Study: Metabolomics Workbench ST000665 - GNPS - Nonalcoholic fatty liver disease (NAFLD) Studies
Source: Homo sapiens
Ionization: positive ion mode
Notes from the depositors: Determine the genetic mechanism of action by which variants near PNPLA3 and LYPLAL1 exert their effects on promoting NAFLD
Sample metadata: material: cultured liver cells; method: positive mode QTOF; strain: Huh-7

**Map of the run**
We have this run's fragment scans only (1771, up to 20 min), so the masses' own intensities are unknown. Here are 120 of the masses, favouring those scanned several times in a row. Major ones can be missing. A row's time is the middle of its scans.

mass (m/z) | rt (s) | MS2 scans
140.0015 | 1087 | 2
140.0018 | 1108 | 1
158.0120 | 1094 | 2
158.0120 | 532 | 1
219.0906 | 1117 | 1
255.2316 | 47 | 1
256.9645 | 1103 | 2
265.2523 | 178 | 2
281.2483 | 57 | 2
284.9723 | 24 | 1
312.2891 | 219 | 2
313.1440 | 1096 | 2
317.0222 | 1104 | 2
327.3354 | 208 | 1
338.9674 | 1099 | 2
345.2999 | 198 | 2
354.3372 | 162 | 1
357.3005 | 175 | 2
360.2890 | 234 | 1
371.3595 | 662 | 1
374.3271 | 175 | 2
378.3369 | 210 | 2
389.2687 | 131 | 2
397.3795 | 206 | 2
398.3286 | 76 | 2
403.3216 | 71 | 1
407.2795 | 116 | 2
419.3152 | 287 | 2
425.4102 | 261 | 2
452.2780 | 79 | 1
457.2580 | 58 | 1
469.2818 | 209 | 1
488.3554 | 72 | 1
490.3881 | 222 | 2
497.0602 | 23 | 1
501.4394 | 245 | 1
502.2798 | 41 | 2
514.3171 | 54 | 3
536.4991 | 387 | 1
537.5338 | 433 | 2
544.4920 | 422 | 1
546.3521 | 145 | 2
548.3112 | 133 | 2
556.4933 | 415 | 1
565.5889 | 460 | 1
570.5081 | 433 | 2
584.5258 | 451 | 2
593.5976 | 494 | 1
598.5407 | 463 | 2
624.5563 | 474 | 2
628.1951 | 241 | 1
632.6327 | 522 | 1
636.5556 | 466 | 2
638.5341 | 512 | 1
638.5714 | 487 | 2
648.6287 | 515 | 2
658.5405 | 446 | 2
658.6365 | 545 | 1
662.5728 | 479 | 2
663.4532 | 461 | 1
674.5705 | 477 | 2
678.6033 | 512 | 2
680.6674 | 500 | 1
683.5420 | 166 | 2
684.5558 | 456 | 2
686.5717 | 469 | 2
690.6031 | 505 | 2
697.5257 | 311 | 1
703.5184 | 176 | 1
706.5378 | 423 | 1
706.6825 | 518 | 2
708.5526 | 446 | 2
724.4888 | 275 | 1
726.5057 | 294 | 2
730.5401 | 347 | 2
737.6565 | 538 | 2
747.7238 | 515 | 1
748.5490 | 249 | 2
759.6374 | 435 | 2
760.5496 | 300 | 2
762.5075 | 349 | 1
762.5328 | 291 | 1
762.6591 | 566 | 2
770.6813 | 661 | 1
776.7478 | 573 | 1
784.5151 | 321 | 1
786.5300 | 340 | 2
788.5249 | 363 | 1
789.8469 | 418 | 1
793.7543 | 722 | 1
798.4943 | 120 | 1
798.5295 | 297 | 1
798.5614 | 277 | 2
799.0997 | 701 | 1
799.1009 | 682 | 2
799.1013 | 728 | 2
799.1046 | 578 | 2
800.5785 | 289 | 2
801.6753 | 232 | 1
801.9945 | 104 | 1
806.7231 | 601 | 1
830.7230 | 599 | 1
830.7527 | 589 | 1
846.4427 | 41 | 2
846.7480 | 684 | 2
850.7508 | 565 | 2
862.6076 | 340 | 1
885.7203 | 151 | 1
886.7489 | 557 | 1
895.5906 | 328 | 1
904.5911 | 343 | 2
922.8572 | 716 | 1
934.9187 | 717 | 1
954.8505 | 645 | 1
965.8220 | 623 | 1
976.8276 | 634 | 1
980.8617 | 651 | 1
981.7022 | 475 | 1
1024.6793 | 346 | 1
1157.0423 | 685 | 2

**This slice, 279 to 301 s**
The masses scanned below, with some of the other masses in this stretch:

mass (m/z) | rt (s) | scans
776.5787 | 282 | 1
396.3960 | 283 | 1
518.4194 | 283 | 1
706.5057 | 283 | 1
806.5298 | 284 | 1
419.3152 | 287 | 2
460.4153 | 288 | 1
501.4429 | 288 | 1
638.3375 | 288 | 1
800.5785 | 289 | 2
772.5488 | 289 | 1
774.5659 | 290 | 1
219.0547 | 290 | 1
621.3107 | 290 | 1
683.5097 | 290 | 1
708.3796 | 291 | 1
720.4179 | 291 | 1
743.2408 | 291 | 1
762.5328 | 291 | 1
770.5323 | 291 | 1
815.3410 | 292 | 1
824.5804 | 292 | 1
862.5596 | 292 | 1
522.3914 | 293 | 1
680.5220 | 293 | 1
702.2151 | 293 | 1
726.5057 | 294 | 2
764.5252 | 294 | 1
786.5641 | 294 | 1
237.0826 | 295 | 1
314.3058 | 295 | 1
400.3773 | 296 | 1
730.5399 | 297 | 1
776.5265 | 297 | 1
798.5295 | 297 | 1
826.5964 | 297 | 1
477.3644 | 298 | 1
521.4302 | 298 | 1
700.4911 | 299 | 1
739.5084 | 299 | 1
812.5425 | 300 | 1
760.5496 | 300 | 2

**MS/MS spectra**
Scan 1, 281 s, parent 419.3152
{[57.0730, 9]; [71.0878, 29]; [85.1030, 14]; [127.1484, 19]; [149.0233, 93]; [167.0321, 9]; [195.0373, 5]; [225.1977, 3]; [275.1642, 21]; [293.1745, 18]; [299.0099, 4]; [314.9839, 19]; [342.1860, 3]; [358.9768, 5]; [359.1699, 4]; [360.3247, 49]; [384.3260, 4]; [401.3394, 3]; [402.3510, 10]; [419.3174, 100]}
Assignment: [M+H]+ of C26H42O4; probably Diisononyl phthalate, CC(C)CCCCCCOC(=O)c1ccccc1C(=O)OCCCCCCC(C)C or a near isomer. This scan alone may not settle the call.
Peaks:
- 127.1484 C9H19+
- 149.0233 C8H5O3+
- 275.1642 C17H23O3+
- 293.1745 C17H25O4+
- 419.3174 C26H43O4+ (precursor)

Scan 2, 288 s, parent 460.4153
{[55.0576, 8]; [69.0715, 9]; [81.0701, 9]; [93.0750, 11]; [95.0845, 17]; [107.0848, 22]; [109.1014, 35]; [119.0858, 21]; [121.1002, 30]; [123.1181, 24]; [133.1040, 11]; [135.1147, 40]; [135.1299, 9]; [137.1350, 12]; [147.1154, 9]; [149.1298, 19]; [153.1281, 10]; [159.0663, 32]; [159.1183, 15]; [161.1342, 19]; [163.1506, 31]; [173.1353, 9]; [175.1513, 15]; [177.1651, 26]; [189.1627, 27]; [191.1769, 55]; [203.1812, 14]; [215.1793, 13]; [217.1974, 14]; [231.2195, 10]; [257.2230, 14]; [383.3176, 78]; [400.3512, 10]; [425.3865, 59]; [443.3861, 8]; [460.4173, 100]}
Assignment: Composition C30H54NO2+; not identified further. This scan alone may not settle the call.

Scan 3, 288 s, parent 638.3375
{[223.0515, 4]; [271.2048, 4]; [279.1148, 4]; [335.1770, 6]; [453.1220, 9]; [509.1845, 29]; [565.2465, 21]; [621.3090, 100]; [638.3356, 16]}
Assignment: Tentative composition C33H54NO7P2+.
Peaks:
- 279.1148 C15H20O3P+
- 453.1220 C21H27O7P2+
- 509.1845 C25H35O7P2+
- 565.2465 C29H43O7P2+ (loss of C4H11N)
- 621.3090 C33H51O7P2+ (loss of NH3)
- 638.3356 C33H54NO7P2+ (precursor)
Structure candidates for C33H50O7P2 [M+NH4]+, most likely first:
- CC(C)(C)c1ccc(OP2OCC3(CO2)COP(=O)(Oc2ccc(C(C)(C)C)cc2C(C)(C)C)OC3)c(C(C)(C)C)c1 0.39
- not listed 0.61

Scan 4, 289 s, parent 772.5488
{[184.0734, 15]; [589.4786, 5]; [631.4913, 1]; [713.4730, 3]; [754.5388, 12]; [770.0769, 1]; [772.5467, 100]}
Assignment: Precursor loses H2O to 754.5388, C3H9N to 713.4730.

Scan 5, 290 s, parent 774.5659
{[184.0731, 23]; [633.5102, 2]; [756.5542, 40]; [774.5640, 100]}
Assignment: Probably PC 34:2;O, C42H80NO9P, as [M+H]+.
Peaks:
- 184.0731 C5H15NO4P+
- 633.5102 C39H69O6+
- 756.5542 C42H79NO8P+ (loss of H2O)
- 774.5640 C42H81NO9P+ (precursor)

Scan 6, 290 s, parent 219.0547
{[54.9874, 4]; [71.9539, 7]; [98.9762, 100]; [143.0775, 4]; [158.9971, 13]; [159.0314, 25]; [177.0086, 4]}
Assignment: Likely metal adduct ion.

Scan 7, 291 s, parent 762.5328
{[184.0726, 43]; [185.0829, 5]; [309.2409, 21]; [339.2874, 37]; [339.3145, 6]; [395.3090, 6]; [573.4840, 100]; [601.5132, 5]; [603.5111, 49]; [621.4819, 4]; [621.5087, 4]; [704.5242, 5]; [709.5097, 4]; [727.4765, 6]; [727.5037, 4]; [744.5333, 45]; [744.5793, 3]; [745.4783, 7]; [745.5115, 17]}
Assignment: A weak lead: PS 34:1, C40H76NO10P, [M+H]+.
Peaks:
- 184.0726 C5H15NO4P+
- 309.2409 C19H33O3+
- 603.5111 C35H72O5P+
- 621.5087 C38H69O6+
- 704.5242 C38H75NO8P+ (loss of C2H2O2)

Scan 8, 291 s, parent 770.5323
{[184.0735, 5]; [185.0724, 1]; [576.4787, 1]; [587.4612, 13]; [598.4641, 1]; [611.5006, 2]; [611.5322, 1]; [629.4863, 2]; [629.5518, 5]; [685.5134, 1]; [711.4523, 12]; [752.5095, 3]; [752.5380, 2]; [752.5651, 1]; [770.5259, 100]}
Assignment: A weak lead: PC 32:1;O, C40H78NO9P, [M+Na]+. This ion alone may not settle the call.
Peaks:
- 587.4612 C37H64O3P+
- 629.4863 C34H71NaO6P+
- 770.5259 C40H78NNaO9P+ (precursor)

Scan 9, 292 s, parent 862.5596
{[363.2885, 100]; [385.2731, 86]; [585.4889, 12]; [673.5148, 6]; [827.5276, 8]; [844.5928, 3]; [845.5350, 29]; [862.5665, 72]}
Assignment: Tentative composition C48H81NO10P+.
Peaks:
- 363.2885 C23H39O3+
- 585.4889 C38H65O4+
- 827.5276 C48H76O9P+ (loss of H2O + NH3)
- 845.5350 C48H78O10P+ (loss of NH3)
- 862.5665 C48H81NO10P+ (precursor)

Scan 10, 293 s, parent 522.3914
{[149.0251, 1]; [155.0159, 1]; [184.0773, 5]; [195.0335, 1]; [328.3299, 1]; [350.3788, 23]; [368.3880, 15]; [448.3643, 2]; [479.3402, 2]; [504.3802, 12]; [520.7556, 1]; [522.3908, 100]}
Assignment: A weak lead: LPE O-22:1, C27H56NO6P, [M+H]+.
Peaks:
- 350.3788 C24H48N+
- 368.3880 C24H50NO+
- 504.3802 C27H55NO5P+ (loss of H2O)
- 522.3908 C27H57NO6P+ (precursor)

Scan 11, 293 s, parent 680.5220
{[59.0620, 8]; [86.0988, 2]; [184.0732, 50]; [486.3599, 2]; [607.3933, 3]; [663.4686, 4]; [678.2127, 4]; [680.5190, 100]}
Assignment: C36H75NO8P+; most likely C36H74NO8P as [M+H]+. No structure assigned. Likely class: Glycerophospholipids.
Peaks:
- 184.0732 C5H15NO4P+
- 680.5190 C36H75NO8P+ (precursor)

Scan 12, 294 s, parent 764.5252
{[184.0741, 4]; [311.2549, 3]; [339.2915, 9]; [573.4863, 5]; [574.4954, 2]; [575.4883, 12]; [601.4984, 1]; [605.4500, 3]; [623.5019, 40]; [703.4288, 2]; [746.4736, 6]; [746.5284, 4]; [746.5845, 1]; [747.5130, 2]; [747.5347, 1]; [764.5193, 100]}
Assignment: Composition C43H75NO8P+; not identified further. This scan alone may not settle the call.

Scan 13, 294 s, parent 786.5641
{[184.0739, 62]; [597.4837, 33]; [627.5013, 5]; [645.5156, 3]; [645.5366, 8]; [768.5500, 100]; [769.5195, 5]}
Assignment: Tentative composition C43H81NO9P+.
Peaks:
- 184.0739 C5H15NO4P+
- 597.4837 C32H70O7P+
- 627.5013 C40H67O5+
- 645.5366 C41H74O3P+
- 768.5500 C43H79NO8P+ (loss of H2O)

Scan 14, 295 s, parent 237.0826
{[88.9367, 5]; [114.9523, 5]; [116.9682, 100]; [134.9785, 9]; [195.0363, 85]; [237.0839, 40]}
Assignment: Likely inorganic or metal-containing ion.

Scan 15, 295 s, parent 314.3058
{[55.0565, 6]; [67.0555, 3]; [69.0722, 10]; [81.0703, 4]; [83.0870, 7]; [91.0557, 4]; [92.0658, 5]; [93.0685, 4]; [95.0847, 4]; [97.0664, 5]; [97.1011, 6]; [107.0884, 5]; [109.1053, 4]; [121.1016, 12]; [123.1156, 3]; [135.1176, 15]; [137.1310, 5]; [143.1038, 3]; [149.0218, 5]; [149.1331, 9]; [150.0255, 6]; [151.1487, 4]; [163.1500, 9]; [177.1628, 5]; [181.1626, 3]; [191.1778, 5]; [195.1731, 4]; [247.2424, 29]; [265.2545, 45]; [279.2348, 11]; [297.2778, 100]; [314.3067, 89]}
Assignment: Probably FA 18:1 methyl ester, C19H36O2, as [M+NH4]+.
Peaks:
- 97.1011 C7H13+
- 121.1016 C9H13+
- 135.1176 C10H15+
- 149.1331 C11H17+
- 151.1487 C11H19+
- 247.2424 C18H31+
- 265.2545 C18H33O+
- 297.2778 C19H37O2+ (loss of NH3)
- 314.3067 C19H40NO2+ (precursor)

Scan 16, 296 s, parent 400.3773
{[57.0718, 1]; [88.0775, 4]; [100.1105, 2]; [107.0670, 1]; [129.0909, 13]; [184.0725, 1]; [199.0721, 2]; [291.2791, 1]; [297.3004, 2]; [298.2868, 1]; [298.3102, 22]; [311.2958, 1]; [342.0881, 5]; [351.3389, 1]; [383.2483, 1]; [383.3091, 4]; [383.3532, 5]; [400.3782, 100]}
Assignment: Tentative composition C24H50NO3+. This scan alone may not settle the call.
Peaks:
- 129.0909 C7H13O2+
- 298.3102 C19H40NO+
- 311.2958 C20H39O2+ (loss of C4H11NO)
- 383.3532 C24H47O3+ (loss of NH3)
- 400.3782 C24H50NO3+ (precursor)

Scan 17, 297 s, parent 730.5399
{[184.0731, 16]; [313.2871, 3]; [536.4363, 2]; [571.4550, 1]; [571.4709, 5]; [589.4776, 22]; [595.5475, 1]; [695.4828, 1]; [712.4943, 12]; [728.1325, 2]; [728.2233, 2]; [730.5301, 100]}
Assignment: [M+H]+ of PC 32:2, C40H76NO8P (rule-based lipid annotation).
Peaks:
- 184.0731 C5H15NO4P+
- 571.4709 C37H63O4+
- 589.4776 C37H66O3P+

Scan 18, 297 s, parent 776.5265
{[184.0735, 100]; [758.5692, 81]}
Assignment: Probably PC 36:7, C44H74NO8P, as [M+H]+.
Peaks:
- 184.0735 C5H15NO4P+

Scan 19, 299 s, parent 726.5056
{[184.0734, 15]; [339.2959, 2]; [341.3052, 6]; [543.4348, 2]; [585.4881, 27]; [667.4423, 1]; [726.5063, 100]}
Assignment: Composition C40H73NO8P+; not identified further.
Peaks:
- 184.0734 C5H15NO4P+
- 341.3052 C21H41O3+
- 585.4881 C38H65O4+
- 726.5063 C40H73NO8P+ (precursor)

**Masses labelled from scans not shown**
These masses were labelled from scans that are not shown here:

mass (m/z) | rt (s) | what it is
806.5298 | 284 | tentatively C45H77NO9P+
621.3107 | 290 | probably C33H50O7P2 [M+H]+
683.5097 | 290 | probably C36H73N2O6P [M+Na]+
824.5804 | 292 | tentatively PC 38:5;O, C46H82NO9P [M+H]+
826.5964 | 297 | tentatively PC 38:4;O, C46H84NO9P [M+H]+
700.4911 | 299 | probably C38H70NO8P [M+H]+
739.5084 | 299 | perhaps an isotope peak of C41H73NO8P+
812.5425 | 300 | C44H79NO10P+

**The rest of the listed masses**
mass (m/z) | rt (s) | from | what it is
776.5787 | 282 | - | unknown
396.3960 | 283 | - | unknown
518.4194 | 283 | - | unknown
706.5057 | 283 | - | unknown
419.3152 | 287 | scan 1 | likely Diisononyl phthalate or an isomer, C26H42O4 [M+H]+, usually a lab contaminant
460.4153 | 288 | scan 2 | probably C30H54NO2+
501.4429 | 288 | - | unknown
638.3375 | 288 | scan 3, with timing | probably [M+NH4]+ of the molecule that gives 621.3107 (C33H50O7P2)
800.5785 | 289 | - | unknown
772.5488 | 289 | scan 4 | unknown
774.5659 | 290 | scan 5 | likely PC 34:2;O, C42H80NO9P [M+H]+
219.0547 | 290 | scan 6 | probably a metal adduct ion
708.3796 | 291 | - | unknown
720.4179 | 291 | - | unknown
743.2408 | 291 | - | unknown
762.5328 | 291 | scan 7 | tentatively PS 34:1, C40H76NO10P [M+H]+
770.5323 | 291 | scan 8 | tentatively PC 32:1;O, C40H78NO9P [M+Na]+
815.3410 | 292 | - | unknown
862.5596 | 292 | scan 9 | tentatively C48H81NO10P+
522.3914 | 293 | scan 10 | tentatively LPE O-22:1, C27H56NO6P [M+H]+
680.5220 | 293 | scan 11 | probably C36H74NO8P [M+H]+
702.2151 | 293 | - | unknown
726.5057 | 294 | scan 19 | C40H73NO8P+
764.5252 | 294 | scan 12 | probably C43H75NO8P+
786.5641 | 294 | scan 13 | tentatively C43H81NO9P+
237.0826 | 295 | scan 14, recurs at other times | probably an inorganic or metal-containing ion (perhaps background, or a peak's tail)
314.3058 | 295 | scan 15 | likely FA 18:1 methyl ester, C19H36O2 [M+NH4]+
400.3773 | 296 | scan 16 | tentatively C24H50NO3+
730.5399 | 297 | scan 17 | PC 32:2, C40H76NO8P [M+H]+
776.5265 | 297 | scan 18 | likely PC 36:7, C44H74NO8P [M+H]+
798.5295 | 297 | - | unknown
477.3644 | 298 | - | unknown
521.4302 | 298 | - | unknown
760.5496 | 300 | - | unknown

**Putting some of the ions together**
- At 290 s, 2 masses probably come from one molecule, C33H50O7P2: 621.3107 [M+H]+ and 638.3375 [M+NH4]+.